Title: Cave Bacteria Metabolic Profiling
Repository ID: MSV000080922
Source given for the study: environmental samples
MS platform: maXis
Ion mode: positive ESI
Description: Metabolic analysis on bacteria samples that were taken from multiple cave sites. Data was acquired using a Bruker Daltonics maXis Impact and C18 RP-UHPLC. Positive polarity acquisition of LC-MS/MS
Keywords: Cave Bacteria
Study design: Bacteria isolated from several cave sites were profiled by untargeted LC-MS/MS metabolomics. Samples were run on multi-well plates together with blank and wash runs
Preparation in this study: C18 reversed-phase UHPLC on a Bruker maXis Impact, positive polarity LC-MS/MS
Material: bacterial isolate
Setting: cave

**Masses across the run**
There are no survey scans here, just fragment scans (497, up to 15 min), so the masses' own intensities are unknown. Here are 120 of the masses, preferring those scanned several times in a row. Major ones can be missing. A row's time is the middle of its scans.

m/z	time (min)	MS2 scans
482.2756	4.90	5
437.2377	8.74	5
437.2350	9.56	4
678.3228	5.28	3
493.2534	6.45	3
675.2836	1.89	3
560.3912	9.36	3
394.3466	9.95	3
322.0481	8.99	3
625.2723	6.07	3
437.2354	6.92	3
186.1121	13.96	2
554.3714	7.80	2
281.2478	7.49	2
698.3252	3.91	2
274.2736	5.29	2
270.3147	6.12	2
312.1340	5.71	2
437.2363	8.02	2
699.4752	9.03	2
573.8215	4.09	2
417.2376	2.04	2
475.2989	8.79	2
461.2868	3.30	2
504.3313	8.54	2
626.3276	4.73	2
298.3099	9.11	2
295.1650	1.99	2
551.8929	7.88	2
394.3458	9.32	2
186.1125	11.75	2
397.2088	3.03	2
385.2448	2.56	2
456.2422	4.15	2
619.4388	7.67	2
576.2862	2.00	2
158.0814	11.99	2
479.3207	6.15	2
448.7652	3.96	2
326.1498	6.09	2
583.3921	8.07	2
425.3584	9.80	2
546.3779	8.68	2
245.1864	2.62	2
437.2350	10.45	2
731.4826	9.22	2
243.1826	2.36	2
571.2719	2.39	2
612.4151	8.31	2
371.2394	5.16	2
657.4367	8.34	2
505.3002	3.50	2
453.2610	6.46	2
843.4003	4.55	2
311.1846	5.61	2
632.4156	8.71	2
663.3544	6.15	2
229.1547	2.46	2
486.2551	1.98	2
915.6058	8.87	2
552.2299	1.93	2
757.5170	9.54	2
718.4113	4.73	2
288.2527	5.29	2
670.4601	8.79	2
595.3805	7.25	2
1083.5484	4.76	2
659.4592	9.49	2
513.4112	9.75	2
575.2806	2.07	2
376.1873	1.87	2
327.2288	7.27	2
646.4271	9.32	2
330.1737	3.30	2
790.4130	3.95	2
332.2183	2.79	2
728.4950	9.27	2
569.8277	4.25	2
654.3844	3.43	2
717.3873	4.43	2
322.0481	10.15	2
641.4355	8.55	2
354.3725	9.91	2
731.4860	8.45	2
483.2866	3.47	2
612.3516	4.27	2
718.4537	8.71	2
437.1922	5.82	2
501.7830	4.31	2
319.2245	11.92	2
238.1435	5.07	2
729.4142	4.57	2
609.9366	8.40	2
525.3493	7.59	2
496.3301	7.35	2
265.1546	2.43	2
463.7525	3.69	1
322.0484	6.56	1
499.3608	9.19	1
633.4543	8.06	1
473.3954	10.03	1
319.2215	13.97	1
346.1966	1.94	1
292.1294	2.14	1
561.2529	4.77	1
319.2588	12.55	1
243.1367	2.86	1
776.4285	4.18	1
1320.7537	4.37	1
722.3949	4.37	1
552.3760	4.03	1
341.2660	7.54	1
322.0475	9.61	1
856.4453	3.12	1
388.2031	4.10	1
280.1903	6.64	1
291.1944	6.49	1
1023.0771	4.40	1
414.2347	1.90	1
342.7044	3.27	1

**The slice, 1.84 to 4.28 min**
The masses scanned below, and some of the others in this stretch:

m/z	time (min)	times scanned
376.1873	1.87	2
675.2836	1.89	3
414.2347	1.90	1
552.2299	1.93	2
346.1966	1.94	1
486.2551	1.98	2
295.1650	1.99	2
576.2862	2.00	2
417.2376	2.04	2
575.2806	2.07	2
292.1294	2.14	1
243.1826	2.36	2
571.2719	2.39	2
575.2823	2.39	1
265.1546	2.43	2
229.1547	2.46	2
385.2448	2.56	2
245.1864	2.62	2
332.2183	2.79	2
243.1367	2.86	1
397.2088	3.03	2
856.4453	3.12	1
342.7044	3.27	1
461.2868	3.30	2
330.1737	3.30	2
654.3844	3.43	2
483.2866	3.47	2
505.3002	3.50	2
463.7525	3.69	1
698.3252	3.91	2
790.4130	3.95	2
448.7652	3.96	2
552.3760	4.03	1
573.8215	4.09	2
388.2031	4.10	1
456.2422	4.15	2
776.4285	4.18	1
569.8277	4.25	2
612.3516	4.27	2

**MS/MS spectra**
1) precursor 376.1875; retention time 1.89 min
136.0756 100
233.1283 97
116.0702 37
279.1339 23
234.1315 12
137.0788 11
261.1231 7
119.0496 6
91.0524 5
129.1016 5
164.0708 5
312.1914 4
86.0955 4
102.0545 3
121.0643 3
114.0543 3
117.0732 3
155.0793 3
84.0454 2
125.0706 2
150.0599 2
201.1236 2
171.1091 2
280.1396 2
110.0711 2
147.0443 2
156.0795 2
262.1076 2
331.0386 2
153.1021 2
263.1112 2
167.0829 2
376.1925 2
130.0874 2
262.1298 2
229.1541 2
Tentatively Pro-Tyr-Pro, O=C(NC(Cc1ccc(O)cc1)C(=O)N1CCCC1C(=O)O)C1CCCN1 or a related isomer (C19H25N3O5, [M+H]+). (p = 0.63). Class: Polypeptides.
Fragment ions:
279.1339 C14H19N2O4+ (loss of C5H7NO)
261.1231 C14H17N2O3+ (loss of C5H9NO2)
233.1283 C13H17N2O2+ (loss of C6H9NO3)
164.0708 C9H10NO2+
136.0756 C8H10NO+
129.1016 C6H13N2O+
119.0496 C8H7O+
116.0702 C5H10NO2+
91.0524 C7H7+

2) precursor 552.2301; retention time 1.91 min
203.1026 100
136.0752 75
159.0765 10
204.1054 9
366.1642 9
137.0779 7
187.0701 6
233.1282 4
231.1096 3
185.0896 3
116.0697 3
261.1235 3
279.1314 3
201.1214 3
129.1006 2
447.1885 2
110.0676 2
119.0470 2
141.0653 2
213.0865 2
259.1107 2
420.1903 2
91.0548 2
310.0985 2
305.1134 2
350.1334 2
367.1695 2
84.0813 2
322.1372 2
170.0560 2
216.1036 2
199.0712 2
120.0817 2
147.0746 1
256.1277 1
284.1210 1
Tentatively CC(NC(=O)C(N)CC(=O)O)C(=O)NC(Cc1ccc(O)cc1)C(=O)N1CCCC1C(=O)NC(CO)C(=O)O or a related isomer (C24H33N5O10, [M+H]+). (p = 0.54).
Fragment ions:
233.1282 C13H17N2O2+
203.1026 C8H15N2O4+
159.0765 C6H11N2O3+
136.0752 C8H10NO+

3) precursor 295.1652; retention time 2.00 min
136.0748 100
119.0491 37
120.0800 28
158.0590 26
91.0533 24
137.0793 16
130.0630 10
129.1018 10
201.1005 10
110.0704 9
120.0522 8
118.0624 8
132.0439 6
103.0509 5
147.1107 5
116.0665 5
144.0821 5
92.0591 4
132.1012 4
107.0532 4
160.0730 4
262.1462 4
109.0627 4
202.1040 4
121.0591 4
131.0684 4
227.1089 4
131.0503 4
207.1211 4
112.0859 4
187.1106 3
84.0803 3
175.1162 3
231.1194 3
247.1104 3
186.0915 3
Likely H-Tyr-Leu-OH, CC(C)CC(NC(=O)C(N)Cc1ccc(O)cc1)C(=O)O or a close isomer (C15H22N2O4, [M+H]+). (p = 0.78). Class: Carboxylic acids and derivatives.
Fragment ions:
201.1005 C12H13N2O+
158.0590 C10H8NO+
144.0821 C10H10N+ (loss of C5H13NO4)
136.0748 C8H10NO+ (loss of C7H13NO3)
132.1012 C6H14NO2+ (loss of C9H9NO2)
132.0439 C8H6NO+ (loss of C7H17NO3)
129.1018 C6H13N2O+ (loss of C9H10O3)
120.0800 C8H10N+ (loss of C7H13NO4)
119.0491 C8H7O+ (loss of C7H16N2O3)
109.0627 C2H9N2O3+ (loss of C13H14O)
103.0509 C3H7N2O2+ (loss of C12H16O2)
91.0533 C7H7+
Structure candidates for C15H22N2O4 [M+H]+, most likely first:
6% H-Tyr-Leu-OH, CC(C)CC(NC(=O)C(N)Cc1ccc(O)cc1)C(=O)O
5% H-Tyr-Ile-OH, CCC(C)C(NC(=O)C(N)Cc1ccc(O)cc1)C(=O)O
89% other

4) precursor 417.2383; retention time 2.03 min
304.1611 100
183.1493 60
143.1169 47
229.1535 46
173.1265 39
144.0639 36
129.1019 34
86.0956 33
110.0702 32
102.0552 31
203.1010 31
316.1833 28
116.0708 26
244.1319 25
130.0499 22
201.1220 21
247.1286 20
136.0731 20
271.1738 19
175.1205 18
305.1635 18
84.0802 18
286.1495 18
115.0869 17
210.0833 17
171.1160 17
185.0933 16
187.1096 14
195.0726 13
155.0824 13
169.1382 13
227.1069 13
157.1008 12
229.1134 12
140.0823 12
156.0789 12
Low-mass fragments fit 116.0708 C5H10NO2+, 115.0869 C5H11N2O+, 102.0552 C4H8NO2+, 86.0956 C5H12N+, 84.0802 C5H10N+. Commonly read as 86.0956 (leucine or isoleucine immonium), 84.0802 (lysine or pipecolate immonium), though other structures fit. Formula: undetermined. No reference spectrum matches.

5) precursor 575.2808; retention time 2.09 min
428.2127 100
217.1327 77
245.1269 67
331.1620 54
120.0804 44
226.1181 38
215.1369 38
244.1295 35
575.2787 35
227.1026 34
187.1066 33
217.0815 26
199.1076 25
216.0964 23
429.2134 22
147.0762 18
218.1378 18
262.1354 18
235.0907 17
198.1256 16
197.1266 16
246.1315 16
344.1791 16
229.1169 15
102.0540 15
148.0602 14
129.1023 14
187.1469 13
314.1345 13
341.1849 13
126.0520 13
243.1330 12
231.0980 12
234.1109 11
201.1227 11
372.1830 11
Likely NC(=O)CCC(NC(=O)C1CCCN1C(=O)C1CCCN1C(=O)C(N)Cc1ccccc1)C(=O)NC(CO)C(=O)O or a close isomer (C27H38N6O8, [M+H]+). (p = 0.71). Class: Polypeptides.
Fragment ions:
575.2787 C27H39N6O8+ (precursor)
372.1830 C21H26NO5+
262.1354 C17H16N3+
244.1295 C10H18N3O4+
235.0907 C8H15N2O6+
226.1181 C10H16N3O3+
217.1327 C13H17N2O+
201.1227 C9H17N2O3+
199.1076 C9H15N2O3+
187.1469 C14H19+
147.0762 C5H11N2O3+
129.1023 C6H13N2O+
120.0804 C8H10N+
102.0540 C4H8NO2+

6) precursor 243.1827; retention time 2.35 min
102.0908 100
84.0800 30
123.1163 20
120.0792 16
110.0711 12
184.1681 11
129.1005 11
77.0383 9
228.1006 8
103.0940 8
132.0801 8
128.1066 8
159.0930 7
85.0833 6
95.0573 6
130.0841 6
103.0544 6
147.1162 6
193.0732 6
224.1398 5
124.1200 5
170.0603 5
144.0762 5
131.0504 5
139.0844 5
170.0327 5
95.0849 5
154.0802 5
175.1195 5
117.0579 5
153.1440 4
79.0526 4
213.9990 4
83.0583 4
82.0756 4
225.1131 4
Low-mass fragments fit 84.0800 C5H10N+. Commonly read as 84.0800 (lysine or pipecolate immonium), though other structures fit. Ranked ion formulas (unconfirmed): C11H23N4O2+ 0.10. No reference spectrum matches.

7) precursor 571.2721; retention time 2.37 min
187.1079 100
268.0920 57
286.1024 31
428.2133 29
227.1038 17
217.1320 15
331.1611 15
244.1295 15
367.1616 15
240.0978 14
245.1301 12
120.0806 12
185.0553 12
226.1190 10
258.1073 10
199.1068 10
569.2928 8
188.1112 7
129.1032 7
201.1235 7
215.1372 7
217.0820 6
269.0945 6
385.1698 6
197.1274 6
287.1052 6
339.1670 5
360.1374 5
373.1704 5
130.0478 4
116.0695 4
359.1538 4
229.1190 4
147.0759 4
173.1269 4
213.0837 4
Likely formula C24H38N6O10 ([M+H]+, ion C24H39N6O10+). This scan alone may not settle the call. (p = 0.74).
Fragment ions:
244.1295 C10H18N3O4+
240.0978 C10H14N3O4+
226.1190 C10H16N3O3+
201.1235 C9H17N2O3+
199.1068 C9H15N2O3+
197.1274 C10H17N2O2+
187.1079 C8H15N2O3+
129.1032 C6H13N2O+
120.0806 C8H10N+

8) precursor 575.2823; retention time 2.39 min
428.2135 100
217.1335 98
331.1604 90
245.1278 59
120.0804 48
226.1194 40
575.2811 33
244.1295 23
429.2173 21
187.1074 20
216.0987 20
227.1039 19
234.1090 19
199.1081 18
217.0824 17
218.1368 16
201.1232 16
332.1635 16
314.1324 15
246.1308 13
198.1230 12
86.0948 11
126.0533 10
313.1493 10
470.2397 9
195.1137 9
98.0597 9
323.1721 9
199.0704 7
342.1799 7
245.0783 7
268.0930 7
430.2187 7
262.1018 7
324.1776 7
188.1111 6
Likely NC(=O)CCC(NC(=O)C1CCCN1C(=O)C1CCCN1C(=O)C(N)Cc1ccccc1)C(=O)NC(CO)C(=O)O or a close isomer (C27H38N6O8, [M+H]+). (p = 0.75). Class: Polypeptides.
Fragment ions:
575.2811 C27H39N6O8+ (precursor)
470.2397 C24H32N5O5+ (loss of C3H7NO3)
268.0930 C11H14N3O5+
245.1278 C14H17N2O2+
244.1295 C10H18N3O4+
234.1090 C8H16N3O5+
226.1194 C10H16N3O3+
217.1335 C13H17N2O+
216.0987 C8H14N3O4+
201.1232 C9H17N2O3+
199.1081 C9H15N2O3+
198.1230 C9H16N3O2+
195.1137 C10H15N2O2+
187.1074 C8H15N2O3+
120.0804 C8H10N+
98.0597 C5H8NO+
86.0948 C5H12N+

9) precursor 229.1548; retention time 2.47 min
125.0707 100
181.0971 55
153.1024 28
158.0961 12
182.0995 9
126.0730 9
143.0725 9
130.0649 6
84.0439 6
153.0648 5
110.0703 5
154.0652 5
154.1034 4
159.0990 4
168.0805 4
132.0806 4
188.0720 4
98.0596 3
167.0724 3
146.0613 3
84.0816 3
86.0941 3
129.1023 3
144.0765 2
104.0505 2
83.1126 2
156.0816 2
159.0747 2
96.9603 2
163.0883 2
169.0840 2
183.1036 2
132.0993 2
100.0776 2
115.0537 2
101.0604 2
Ion formula probably C11H21N2O3+. (p = 0.78).
Fragment ions:
181.0971 C9H13N2O2+
158.0961 C11H12N+
153.1024 C8H13N2O+ (loss of C3H8O2)
132.0806 C9H10N+
130.0649 C9H8N+
125.0707 C6H9N2O+ (loss of C5H12O2)
84.0439 C4H6NO+ (loss of C7H15NO2)

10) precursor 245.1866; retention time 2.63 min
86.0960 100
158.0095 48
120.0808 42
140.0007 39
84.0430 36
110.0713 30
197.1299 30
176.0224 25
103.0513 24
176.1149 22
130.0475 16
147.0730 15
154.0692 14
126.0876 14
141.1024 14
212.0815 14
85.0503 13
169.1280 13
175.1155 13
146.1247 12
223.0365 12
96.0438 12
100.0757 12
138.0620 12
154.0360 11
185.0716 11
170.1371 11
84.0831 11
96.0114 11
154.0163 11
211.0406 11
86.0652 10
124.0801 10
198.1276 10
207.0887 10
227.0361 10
Ion formula probably C12H25N2O3+. This scan alone may not settle the call. Much of the strong signal is not assigned to this ion.

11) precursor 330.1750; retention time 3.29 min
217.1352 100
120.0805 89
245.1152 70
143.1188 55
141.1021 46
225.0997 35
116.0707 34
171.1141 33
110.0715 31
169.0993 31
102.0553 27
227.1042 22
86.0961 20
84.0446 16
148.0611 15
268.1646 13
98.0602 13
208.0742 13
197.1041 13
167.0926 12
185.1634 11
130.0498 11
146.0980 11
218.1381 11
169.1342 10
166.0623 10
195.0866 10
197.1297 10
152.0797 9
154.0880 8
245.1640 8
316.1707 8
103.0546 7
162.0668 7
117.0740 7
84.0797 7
Low-mass fragments fit 154.0880 C8H12NO2+, 116.0707 C5H10NO2+, 102.0553 C4H8NO2+, 86.0961 C5H12N+, 84.0797 C5H10N+. Commonly read as 86.0961 (leucine or isoleucine immonium), though other structures fit. Formula: undetermined. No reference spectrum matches.

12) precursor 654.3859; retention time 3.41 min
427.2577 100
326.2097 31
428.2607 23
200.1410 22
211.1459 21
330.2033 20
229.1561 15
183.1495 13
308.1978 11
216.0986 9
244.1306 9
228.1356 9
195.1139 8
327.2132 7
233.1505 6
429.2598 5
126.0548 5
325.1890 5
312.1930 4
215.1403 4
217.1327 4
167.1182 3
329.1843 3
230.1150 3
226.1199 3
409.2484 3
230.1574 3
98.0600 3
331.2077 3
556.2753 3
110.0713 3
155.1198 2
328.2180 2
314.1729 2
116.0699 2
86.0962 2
Tentatively CCC(C)C(NC(=O)C(N)CC(N)=O)C(=O)N1CCCC1C(=O)N1CCCC1C(=O)NC(CC(C)C)C(=O)NC(C(=O)O)C(C)O or a related isomer (C30H51N7O9, [M+H]+). (p = 0.52). Class: Polypeptides.
Fragment ions:
228.1356 C10H18N3O3+
217.1327 C13H17N2O+
215.1403 C10H19N2O3+
195.1139 C10H15N2O2+
183.1495 C10H19N2O+
126.0548 C6H8NO2+
Structure candidates for C30H51N7O9 [M+H]+, most likely first:
37% CCC(C)C(NC(=O)C(N)CC(N)=O)C(=O)N1CCCC1C(=O)N1CCCC1C(=O)NC(CC(C)C)C(=O)NC(C(=O)O)C(C)O
6% CC(C)CC(NC(=O)C1CCCN1C(=O)C1CCCN1C(=O)C(CC(C)C)NC(=O)C(N)CC(N)=O)C(=O)NC(C(=O)O)C(C)O
57% other

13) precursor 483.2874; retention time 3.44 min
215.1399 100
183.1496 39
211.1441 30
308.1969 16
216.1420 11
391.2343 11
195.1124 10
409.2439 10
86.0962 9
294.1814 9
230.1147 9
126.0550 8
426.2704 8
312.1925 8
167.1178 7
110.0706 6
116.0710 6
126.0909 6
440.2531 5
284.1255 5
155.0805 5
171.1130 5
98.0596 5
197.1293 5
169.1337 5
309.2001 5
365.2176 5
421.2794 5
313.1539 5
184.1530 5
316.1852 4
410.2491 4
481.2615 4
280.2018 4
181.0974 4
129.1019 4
Low-mass fragments fit 116.0710 C5H10NO2+, 86.0962 C5H12N+. Formula: undetermined. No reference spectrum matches.

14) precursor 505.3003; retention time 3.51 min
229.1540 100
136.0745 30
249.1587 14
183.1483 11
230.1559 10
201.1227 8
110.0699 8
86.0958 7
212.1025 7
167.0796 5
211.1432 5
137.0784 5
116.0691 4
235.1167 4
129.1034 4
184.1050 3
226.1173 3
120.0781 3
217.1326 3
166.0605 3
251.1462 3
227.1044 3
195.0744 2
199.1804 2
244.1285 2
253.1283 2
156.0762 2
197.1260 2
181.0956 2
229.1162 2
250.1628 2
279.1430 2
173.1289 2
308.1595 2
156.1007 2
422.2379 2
Tentatively CCC(C)C(NC(=O)C1CCCN1C(=O)C(NC(=O)C(N)Cc1ccc(O)cc1)C(C)CC)C(=O)O or a related isomer (C26H40N4O6, [M+H]+). (p = 0.52).
Fragment ions:
229.1540 C11H21N2O3+
212.1025 C9H14N3O3+
211.1432 C11H19N2O2+
201.1227 C9H17N2O3+
183.1483 C10H19N2O+
129.1034 C6H13N2O+
110.0699 C5H8N3+
86.0958 C5H12N+
Structure candidates for C26H40N4O6 [M+H]+, most likely first:
38% CCC(C)C(NC(=O)C1CCCN1C(=O)C(NC(=O)C(N)Cc1ccc(O)cc1)C(C)CC)C(=O)O
3% CCC(C)C(NC(=O)C1CCCN1C(=O)C(CC(C)C)NC(=O)C(N)Cc1ccc(O)cc1)C(=O)O (in silico)
3% CCC(C)C(NC(=O)C(N)Cc1ccc(O)cc1)C(=O)N1CCCC1C(=O)NC(CC(C)C)C(=O)O (in silico)
56% other

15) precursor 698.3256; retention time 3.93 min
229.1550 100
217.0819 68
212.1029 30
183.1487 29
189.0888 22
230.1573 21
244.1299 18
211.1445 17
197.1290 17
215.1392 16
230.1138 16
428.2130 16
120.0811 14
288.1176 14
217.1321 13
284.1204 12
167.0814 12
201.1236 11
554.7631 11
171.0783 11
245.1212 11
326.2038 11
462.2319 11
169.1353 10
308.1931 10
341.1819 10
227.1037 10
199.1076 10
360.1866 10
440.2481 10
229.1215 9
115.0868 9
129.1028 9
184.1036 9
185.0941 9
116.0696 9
Low-mass fragments fit 116.0696 C5H10NO2+, 115.0868 C5H11N2O+. Formula: undetermined. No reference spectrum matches.

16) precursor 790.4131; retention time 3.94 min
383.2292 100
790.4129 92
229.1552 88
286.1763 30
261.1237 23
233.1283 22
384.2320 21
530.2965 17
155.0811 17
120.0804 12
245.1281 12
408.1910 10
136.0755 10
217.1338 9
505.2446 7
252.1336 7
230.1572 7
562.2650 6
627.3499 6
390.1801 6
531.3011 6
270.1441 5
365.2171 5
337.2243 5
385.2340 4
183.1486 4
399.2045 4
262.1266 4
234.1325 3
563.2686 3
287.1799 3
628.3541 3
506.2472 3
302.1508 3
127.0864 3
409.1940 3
Likely CCC(C)C(NC(=O)C1CCCN1C(=O)CNC(=O)C1CCCN1C(=O)C(Cc1ccccc1)NC(=O)C1CCCN1C(=O)C(N)Cc1ccc(O)cc1)C(=O)O or a close isomer (C41H55N7O9, [M+H]+). (p = 0.72).
Fragment ions:
790.4129 C41H56N7O9+ (precursor)
261.1237 C14H17N2O3+
252.1336 C12H18N3O3+
245.1281 C14H17N2O2+
233.1283 C13H17N2O2+
229.1552 C11H21N2O3+
217.1338 C13H17N2O+
183.1486 C10H19N2O+
155.0811 C7H11N2O2+
136.0755 C8H10NO+
120.0804 C8H10N+

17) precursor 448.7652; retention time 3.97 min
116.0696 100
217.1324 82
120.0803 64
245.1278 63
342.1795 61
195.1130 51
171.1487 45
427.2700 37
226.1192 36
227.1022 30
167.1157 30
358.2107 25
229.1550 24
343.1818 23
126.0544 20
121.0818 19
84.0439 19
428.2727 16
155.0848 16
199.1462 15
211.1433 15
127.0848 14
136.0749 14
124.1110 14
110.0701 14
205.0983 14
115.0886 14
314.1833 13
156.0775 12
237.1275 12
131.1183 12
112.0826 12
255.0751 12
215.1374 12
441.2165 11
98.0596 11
Low-mass fragments fit 116.0696 C5H10NO2+, 115.0886 C5H11N2O+. Formula: undetermined. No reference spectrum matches.

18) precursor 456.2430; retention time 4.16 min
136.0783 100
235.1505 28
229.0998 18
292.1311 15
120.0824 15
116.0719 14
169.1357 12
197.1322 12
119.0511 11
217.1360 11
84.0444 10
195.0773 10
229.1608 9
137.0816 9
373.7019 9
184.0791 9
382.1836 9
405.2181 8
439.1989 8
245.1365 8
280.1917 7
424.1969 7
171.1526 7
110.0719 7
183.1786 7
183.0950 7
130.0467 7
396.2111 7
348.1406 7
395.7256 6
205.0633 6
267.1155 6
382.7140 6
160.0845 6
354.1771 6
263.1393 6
Low-mass fragments fit 116.0719 C5H10NO2+. Formula: undetermined. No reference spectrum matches.

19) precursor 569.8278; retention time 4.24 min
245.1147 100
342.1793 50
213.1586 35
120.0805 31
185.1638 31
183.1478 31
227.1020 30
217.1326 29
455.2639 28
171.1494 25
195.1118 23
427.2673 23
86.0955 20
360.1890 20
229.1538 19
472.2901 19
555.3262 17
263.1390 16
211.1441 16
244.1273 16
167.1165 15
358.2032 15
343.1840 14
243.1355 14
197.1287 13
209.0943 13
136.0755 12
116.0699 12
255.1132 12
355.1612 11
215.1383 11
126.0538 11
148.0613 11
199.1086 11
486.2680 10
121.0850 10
Low-mass fragments fit 116.0699 C5H10NO2+, 86.0955 C5H12N+. Commonly read as 86.0955 (leucine or isoleucine immonium), though other structures fit. Formula: undetermined. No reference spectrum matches.

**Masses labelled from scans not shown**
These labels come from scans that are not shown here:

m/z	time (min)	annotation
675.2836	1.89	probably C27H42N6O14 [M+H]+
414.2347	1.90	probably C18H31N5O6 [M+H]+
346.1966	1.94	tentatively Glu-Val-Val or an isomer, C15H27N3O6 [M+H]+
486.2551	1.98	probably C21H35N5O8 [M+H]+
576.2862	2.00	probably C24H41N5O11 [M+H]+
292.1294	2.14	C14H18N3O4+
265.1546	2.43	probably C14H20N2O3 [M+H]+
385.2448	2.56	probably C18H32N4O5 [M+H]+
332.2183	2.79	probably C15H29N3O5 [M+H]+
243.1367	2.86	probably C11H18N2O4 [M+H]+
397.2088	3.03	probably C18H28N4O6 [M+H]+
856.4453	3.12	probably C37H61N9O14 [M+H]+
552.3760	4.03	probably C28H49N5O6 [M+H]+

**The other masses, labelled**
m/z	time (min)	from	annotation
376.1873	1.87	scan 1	tentatively Pro-Tyr-Pro or an isomer, C19H25N3O5 [M+H]+
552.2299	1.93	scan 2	tentatively CC(NC(=O)C(N)CC(=O)O)C(=O)NC(Cc1ccc(O)cc1)C(=O)N1CCCC1C(=O)NC(CO)C(=O)O or an isomer, C24H33N5O10 [M+H]+
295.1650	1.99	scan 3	likely H-Tyr-Leu-OH or an isomer, C15H22N2O4 [M+H]+
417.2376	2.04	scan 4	no label
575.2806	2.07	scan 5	likely NC(=O)CCC(NC(=O)C1CCCN1C(=O)C1CCCN1C(=O)C(N)Cc1ccccc1)C(=O)NC(CO)C(=O)O or an isomer, C27H38N6O8 [M+H]+
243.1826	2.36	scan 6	no label
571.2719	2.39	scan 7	probably C24H38N6O10 [M+H]+
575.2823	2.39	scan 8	likely NC(=O)CCC(NC(=O)C1CCCN1C(=O)C1CCCN1C(=O)C(N)Cc1ccccc1)C(=O)NC(CO)C(=O)O or an isomer, C27H38N6O8 [M+H]+
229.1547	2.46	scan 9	tentatively C11H21N2O3+
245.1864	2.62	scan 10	tentatively C12H25N2O3+ (the spectrum may be mixed)
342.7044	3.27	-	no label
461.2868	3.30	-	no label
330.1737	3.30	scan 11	no label
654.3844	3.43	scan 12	tentatively CCC(C)C(NC(=O)C(N)CC(N)=O)C(=O)N1CCCC1C(=O)N1CCCC1C(=O)NC(CC(C)C)C(=O)NC(C(=O)O)C(C)O or an isomer, C30H51N7O9 [M+H]+
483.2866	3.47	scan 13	no label
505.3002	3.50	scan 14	tentatively CCC(C)C(NC(=O)C1CCCN1C(=O)C(NC(=O)C(N)Cc1ccc(O)cc1)C(C)CC)C(=O)O or an isomer, C26H40N4O6 [M+H]+
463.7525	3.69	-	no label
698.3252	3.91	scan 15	no label
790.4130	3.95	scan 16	likely CCC(C)C(NC(=O)C1CCCN1C(=O)CNC(=O)C1CCCN1C(=O)C(Cc1ccccc1)NC(=O)C1CCCN1C(=O)C(N)Cc1ccc(O)cc1)C(=O)O or an isomer, C41H55N7O9 [M+H]+
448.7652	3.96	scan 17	no label
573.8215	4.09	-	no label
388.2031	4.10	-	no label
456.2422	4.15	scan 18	no label
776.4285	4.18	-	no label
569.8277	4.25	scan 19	no label
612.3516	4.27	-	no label